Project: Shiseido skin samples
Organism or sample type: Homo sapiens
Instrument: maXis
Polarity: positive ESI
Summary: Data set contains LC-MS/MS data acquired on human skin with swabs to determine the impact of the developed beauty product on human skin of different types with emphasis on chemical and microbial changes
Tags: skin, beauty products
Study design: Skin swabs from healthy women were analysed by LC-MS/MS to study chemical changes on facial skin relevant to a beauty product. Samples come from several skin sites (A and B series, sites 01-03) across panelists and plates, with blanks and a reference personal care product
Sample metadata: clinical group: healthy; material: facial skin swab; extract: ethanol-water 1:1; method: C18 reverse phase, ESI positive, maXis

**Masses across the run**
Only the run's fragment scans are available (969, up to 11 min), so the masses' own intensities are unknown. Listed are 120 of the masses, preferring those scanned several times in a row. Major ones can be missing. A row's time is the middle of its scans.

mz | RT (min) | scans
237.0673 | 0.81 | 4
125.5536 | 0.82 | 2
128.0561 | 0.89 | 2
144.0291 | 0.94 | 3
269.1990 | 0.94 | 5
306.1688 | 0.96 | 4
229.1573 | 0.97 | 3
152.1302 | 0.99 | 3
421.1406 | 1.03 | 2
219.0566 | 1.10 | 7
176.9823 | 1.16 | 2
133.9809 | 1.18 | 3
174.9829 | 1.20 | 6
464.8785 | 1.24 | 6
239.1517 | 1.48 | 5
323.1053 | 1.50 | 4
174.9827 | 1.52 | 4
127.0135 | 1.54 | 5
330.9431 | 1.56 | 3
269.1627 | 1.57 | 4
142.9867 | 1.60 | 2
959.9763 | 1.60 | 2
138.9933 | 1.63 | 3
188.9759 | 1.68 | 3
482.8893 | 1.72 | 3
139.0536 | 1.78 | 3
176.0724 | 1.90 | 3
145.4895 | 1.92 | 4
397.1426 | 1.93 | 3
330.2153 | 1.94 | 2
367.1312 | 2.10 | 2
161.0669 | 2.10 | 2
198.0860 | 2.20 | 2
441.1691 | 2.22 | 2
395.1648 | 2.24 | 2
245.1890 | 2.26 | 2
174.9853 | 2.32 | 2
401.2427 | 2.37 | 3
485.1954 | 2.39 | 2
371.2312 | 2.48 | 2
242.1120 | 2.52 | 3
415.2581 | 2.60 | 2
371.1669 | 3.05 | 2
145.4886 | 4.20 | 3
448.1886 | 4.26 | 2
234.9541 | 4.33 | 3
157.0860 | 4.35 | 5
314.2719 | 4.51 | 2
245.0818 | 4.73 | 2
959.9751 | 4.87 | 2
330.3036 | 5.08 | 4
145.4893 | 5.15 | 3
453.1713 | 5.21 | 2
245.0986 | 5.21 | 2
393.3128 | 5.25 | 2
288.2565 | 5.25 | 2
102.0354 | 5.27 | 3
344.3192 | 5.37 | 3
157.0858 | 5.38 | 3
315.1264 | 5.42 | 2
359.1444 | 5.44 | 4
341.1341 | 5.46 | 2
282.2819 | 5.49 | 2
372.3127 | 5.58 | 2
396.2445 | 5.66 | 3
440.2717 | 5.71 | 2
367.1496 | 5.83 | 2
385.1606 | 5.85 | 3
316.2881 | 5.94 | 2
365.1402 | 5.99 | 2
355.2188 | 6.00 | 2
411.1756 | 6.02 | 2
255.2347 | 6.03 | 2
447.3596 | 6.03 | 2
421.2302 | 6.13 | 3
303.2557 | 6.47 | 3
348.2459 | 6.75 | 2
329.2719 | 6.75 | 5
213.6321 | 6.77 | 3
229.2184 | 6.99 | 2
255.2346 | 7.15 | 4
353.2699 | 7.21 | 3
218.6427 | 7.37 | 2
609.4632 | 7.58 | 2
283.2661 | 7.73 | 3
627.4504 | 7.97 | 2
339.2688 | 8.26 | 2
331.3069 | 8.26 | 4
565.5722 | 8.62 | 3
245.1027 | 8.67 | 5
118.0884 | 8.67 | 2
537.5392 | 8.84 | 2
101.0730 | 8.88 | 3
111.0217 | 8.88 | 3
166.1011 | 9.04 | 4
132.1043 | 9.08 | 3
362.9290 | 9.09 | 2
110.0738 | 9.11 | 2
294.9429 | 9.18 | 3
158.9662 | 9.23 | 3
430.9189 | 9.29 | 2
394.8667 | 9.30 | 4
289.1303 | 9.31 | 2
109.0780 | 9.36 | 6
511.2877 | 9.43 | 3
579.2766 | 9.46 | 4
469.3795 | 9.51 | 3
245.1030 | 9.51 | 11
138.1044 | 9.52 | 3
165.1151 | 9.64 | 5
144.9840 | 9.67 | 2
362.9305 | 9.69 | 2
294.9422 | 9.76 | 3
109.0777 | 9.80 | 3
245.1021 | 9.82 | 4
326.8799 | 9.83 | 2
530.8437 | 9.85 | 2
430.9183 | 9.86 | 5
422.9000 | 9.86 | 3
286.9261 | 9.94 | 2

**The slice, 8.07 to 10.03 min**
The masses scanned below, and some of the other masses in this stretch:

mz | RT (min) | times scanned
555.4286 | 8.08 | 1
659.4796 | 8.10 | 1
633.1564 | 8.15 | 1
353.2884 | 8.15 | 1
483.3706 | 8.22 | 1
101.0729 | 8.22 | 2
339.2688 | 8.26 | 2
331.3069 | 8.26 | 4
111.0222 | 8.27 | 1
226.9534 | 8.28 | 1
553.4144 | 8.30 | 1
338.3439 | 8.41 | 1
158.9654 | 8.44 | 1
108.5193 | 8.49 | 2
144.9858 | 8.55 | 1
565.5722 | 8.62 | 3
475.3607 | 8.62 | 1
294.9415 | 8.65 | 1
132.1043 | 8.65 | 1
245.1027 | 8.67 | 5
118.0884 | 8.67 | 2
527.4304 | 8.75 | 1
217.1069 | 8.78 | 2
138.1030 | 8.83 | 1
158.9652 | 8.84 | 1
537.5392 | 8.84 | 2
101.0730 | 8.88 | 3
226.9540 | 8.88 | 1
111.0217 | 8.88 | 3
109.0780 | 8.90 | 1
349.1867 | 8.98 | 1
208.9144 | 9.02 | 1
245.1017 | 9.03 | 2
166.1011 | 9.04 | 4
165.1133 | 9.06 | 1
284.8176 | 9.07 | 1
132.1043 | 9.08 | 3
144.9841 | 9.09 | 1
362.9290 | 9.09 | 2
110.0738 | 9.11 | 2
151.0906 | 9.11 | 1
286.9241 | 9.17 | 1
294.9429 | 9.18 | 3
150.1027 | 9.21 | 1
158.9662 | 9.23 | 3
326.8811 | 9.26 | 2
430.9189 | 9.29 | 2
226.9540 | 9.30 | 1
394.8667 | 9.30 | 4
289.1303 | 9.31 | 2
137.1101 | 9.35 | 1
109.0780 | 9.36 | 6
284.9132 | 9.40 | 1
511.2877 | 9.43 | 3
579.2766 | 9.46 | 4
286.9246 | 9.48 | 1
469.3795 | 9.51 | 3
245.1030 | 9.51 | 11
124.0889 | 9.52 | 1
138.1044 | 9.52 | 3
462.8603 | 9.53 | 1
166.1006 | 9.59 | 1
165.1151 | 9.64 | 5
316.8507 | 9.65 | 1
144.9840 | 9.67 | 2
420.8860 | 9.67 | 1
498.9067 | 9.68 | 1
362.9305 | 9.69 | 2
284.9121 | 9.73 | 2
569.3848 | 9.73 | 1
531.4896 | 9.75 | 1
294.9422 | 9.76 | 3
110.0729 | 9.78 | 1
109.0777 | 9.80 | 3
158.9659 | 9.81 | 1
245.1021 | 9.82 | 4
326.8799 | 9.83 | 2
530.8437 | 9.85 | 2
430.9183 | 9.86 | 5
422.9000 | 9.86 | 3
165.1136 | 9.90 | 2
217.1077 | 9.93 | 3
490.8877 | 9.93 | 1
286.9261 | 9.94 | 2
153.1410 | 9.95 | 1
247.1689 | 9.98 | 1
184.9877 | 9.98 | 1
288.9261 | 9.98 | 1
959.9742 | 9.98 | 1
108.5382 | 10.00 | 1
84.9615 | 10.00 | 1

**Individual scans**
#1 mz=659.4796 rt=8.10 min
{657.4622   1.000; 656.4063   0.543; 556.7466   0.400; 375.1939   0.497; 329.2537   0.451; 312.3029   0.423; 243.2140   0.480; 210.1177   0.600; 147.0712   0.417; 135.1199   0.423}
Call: Best ion formula, uncertain: C34H68NaO10+. Another ion of the same compound would help confirm this.

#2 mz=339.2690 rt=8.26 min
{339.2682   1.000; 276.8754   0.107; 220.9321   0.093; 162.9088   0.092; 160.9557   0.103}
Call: Best ion formula, uncertain: C22H36NaO+. Another ion of the same compound would help confirm this.

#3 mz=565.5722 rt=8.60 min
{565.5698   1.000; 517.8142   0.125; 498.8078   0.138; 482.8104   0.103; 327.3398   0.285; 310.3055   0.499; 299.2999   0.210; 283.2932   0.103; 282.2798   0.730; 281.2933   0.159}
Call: Best ion formula, uncertain: C36H73N2O2+. A better scan would help confirm this.

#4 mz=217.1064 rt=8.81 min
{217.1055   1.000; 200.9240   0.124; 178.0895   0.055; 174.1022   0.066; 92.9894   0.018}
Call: Reads as inorganic or metal-containing ion. A better scan would help confirm this.

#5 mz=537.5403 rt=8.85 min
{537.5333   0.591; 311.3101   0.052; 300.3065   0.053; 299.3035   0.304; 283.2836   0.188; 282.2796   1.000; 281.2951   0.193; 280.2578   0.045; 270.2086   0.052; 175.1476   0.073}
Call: Tentatively N-[2-(hexadecanoylamino)ethyl]hexadecanamide, CCCCCCCCCCCCCCCC(=O)NCCNC(=O)CCCCCCCCCCCCCCC or a related isomer (C34H68N2O2, [M+H]+). Likely class: Fatty Acyls. A better scan would help confirm this.
Peak assignments: 537.5333 C34H69N2O2+ precursor | 299.3035 C18H39N2O+ | 282.2796 C18H36NO+ | 281.2951 C18H37N2+ | 175.1476 C13H19+

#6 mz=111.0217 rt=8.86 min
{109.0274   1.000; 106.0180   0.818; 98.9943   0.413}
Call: Best ion formula, uncertain: C2H8O3P+. A better scan would help confirm this.

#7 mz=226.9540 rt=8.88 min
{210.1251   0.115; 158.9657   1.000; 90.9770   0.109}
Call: Reads as salt cluster ion. A better scan would help confirm this.

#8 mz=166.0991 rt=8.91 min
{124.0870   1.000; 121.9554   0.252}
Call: C8H12N3O+; most likely C8H11N3O as [M+H]+. No structure assigned. Likely class: Organonitrogen compounds. A better scan would help confirm this.
Peak assignments: 124.0870 C6H10N3+

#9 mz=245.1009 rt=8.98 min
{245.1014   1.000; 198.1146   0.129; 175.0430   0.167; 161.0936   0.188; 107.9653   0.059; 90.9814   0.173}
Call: Best ion formula, uncertain: C10H14N4NaO2+.

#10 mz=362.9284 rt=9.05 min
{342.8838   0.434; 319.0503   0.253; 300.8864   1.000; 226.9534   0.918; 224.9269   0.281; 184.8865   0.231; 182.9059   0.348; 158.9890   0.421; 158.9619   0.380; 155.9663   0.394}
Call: Reads as salt cluster ion. A better scan would help confirm this.

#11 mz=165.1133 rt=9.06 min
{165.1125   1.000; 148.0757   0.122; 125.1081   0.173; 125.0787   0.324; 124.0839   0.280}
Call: Best ion formula, uncertain: C8H13N4+.

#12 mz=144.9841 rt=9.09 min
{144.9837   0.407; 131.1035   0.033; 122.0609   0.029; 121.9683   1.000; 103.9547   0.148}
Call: Best ion formula, uncertain: C5H2N2NaS+. A better scan would help confirm this. Much of the strong signal is not assigned to this ion.

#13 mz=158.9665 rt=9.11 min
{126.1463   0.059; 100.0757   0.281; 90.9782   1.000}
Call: Reads as salt cluster ion. A better scan would help confirm this.

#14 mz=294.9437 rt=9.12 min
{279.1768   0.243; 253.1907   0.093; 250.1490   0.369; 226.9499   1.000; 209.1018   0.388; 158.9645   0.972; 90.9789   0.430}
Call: Probably not a sample metabolite as such: salt cluster ion, C4O4F6Na3+.

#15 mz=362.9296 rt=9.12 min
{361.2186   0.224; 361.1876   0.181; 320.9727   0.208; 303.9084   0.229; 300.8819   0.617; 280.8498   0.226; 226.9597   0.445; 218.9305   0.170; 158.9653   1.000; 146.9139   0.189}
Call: Reads as salt cluster ion. A better scan would help confirm this.

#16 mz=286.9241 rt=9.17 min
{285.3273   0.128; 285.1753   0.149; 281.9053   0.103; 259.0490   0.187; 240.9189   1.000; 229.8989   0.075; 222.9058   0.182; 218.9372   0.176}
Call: Reads as inorganic or metal-containing ion. A better scan would help confirm this.

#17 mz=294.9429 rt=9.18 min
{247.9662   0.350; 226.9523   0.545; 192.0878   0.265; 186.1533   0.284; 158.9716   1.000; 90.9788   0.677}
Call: Reads as inorganic or metal-containing ion.

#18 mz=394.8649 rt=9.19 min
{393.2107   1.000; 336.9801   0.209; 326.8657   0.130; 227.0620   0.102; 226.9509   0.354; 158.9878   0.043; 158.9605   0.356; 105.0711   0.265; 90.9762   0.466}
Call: Reads as inorganic or metal-containing ion.

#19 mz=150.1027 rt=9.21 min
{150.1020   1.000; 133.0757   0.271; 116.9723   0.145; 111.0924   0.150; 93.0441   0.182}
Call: C8H12N3+; most likely C8H11N3 as [M+H]+. No structure assigned.
Ranked candidates for C8H11N3 [M+H]+: 2-(3-aminoprop-1-enyl)pyridin-3-amine, NCC=Cc1ncccc1N, p=12% | 1,2,3,4-tetrahydro-1,6-naphthyridin-2-amine, NC1CCc2cnccc2N1, p=3% | none of these, p=85%
Peak assignments: 150.1020 C8H12N3+ precursor | 133.0757 C8H9N2+ | 111.0924 C6H11N2+ | 93.0441 C5H5N2+

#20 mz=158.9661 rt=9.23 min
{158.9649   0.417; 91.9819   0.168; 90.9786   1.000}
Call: Reads as salt cluster ion. A better scan would help confirm this.

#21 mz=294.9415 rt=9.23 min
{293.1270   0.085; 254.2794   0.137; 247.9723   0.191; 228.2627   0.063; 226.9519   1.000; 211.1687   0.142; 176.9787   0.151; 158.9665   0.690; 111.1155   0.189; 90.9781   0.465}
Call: Reads as salt cluster ion.

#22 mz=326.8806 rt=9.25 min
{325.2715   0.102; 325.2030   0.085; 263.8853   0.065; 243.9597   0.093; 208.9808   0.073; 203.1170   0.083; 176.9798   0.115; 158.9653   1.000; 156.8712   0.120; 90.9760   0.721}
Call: Reads as inorganic or metal-containing ion. A better scan would help confirm this.

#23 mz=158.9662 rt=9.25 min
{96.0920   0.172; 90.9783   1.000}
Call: Reads as salt cluster ion. A better scan would help confirm this.

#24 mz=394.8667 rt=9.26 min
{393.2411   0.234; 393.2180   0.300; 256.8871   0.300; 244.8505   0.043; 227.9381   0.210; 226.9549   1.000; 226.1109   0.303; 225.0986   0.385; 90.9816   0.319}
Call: Probably not a sample metabolite as such: salt cluster ion, C3H7O8Cl2Na5K+. A better scan would help confirm this.

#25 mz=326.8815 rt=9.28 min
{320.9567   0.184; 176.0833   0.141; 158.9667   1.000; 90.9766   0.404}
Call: Reads as inorganic or metal-containing ion. A better scan would help confirm this.

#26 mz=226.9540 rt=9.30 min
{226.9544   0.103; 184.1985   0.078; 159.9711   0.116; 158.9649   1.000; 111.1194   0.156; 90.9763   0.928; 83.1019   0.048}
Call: Reads as salt cluster ion.

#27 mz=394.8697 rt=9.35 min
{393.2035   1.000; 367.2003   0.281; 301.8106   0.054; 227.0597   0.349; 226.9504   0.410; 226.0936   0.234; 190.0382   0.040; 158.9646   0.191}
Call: Reads as inorganic or metal-containing ion. A better scan would help confirm this.

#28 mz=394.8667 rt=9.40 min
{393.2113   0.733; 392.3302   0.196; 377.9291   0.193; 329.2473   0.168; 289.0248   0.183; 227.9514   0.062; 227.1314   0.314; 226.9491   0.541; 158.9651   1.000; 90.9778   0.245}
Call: Reads as inorganic or metal-containing ion.

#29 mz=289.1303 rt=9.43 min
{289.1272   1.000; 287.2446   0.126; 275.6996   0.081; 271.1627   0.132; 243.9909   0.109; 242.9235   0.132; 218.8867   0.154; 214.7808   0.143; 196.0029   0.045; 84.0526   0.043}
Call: Best ion formula, uncertain: C14H17N4O3+. A better scan would help confirm this.

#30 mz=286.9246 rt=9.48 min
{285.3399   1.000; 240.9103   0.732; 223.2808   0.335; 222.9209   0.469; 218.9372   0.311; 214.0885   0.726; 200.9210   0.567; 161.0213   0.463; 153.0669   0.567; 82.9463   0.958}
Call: Reads as inorganic or metal-containing ion. A better scan would help confirm this.

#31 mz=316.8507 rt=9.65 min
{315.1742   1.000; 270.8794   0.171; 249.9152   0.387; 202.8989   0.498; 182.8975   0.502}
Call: Reads as inorganic or metal-containing ion. A better scan would help confirm this.

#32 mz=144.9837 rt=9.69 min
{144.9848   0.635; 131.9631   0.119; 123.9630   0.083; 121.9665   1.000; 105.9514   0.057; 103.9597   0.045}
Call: Best ion formula, uncertain: C5H2N2NaS+. A better scan would help confirm this. Much of the strong signal is not assigned to this ion.

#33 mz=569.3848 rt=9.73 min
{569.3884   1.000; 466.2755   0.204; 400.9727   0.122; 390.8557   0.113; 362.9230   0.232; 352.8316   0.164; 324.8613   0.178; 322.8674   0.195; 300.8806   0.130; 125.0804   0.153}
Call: Best ion formula, uncertain: C33H54NaO6+. Another ion of the same compound would help confirm this. Much of the strong signal is not assigned to this ion.

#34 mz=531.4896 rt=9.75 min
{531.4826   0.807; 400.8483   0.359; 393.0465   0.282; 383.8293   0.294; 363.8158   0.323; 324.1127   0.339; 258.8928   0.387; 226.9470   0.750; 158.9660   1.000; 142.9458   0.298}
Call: Best ion formula, uncertain: C32H64N2NaO2+. Another ion of the same compound would help confirm this. Much of the strong signal is not assigned to this ion.

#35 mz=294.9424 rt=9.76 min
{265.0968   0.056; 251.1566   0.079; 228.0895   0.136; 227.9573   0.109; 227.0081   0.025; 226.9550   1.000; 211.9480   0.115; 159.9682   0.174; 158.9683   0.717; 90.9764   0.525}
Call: Reads as salt cluster ion.

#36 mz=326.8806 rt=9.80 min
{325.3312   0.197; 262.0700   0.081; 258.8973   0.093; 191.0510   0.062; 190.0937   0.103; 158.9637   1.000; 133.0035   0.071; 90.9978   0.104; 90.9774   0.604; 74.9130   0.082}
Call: Reads as inorganic or metal-containing ion. A better scan would help confirm this.

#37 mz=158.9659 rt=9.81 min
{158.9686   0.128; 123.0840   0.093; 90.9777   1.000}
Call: Reads as salt cluster ion. A better scan would help confirm this.

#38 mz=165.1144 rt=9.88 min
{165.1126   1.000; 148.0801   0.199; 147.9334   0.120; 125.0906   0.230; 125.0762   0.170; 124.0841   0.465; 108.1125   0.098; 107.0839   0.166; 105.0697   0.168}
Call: Best ion formula, uncertain: C8H13N4+. A better scan would help confirm this.

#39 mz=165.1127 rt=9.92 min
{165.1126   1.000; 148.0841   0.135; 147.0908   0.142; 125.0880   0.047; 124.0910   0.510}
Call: Ion formula C8H13N4+; adduct and structure open. A better scan would help confirm this.

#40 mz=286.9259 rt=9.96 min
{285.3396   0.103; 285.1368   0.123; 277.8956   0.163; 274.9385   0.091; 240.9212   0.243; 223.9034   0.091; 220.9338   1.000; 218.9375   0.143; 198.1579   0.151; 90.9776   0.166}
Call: Reads as inorganic or metal-containing ion. A better scan would help confirm this.

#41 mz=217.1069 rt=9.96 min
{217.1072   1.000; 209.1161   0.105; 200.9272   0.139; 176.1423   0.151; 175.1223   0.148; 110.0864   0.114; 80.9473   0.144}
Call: Reads as inorganic or metal-containing ion. A better scan would help confirm this.

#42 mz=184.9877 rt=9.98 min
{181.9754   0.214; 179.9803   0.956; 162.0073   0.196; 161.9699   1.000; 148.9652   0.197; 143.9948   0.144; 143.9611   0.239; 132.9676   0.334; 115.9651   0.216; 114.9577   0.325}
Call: Reads as inorganic or metal-containing ion.

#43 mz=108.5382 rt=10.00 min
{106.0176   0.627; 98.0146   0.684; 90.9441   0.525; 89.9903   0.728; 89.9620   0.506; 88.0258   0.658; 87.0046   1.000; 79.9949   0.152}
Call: Reads as inorganic or metal-containing ion. A better scan would help confirm this.

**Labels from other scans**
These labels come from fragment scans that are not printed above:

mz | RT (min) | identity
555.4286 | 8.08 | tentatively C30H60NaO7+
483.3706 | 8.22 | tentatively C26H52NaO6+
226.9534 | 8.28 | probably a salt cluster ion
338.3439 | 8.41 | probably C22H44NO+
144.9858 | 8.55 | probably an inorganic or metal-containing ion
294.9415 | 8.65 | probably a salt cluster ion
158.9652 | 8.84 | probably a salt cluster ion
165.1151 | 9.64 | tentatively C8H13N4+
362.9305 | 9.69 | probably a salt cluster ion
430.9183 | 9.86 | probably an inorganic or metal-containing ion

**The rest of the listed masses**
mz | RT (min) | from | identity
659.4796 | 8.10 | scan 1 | tentatively C34H68NaO10+
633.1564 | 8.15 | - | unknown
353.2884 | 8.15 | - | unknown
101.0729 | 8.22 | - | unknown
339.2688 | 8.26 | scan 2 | tentatively C22H36NaO+
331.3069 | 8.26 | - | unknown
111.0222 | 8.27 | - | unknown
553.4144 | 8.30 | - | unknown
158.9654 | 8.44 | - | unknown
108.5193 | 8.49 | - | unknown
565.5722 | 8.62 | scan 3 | tentatively C36H73N2O2+
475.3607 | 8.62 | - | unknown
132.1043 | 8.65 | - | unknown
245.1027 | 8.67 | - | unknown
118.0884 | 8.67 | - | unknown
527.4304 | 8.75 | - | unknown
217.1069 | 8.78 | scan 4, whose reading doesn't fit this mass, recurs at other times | unknown (perhaps background, or a peak's tail)
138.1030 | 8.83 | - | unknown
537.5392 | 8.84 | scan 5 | tentatively N-[2-(hexadecanoylamino)ethyl]hexadecanamide or an isomer, C34H68N2O2 [M+H]+, usually a lab contaminant
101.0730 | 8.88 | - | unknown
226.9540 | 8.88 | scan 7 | probably a salt cluster ion
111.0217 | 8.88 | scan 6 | tentatively C2H8O3P+
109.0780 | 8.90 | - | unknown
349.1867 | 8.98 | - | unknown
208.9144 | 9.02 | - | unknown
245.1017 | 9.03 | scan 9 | tentatively C10H14N4NaO2+
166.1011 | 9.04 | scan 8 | probably C8H11N3O [M+H]+
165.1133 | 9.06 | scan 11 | tentatively C8H13N4+
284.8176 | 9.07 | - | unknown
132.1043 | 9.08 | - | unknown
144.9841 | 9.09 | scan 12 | tentatively C5H2N2NaS+ (the spectrum may be mixed)
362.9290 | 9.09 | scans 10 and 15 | probably a salt cluster ion
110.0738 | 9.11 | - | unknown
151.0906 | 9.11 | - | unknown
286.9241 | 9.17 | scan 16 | probably an inorganic or metal-containing ion
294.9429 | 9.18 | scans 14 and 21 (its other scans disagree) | probably a salt cluster ion
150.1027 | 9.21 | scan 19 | probably C8H11N3 [M+H]+
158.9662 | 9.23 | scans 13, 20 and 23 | probably a salt cluster ion
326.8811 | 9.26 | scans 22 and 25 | probably an inorganic or metal-containing ion
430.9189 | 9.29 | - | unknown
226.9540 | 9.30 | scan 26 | probably a salt cluster ion
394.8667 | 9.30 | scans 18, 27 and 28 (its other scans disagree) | probably an inorganic or metal-containing ion
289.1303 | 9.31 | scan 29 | tentatively C14H17N4O3+
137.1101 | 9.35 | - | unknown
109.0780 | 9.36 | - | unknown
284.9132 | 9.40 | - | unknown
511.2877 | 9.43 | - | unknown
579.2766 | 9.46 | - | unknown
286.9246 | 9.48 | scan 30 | probably an inorganic or metal-containing ion
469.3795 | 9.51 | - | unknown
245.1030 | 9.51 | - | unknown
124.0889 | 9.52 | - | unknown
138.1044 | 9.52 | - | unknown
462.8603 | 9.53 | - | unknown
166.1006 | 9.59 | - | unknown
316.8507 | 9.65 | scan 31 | probably an inorganic or metal-containing ion
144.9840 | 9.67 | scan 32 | tentatively C5H2N2NaS+ (the spectrum may be mixed)
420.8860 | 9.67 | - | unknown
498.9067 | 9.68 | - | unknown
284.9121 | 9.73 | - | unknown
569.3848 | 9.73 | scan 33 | tentatively C33H54NaO6+ (the spectrum may be mixed)
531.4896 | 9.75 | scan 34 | tentatively C32H64N2NaO2+ (the spectrum may be mixed)
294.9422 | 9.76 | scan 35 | probably a salt cluster ion
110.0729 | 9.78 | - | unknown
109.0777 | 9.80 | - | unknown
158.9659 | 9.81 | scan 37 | probably a salt cluster ion
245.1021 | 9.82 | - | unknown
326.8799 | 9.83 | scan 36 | probably an inorganic or metal-containing ion
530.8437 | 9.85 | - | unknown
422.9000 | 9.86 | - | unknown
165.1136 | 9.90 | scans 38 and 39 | tentatively C8H13N4+
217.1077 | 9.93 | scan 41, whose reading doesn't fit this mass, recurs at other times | unknown (perhaps background, or a peak's tail)
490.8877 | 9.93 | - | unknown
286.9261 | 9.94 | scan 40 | probably an inorganic or metal-containing ion
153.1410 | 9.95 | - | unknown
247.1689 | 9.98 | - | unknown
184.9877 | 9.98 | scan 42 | probably an inorganic or metal-containing ion
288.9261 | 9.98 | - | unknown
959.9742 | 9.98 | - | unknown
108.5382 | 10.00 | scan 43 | probably an inorganic or metal-containing ion
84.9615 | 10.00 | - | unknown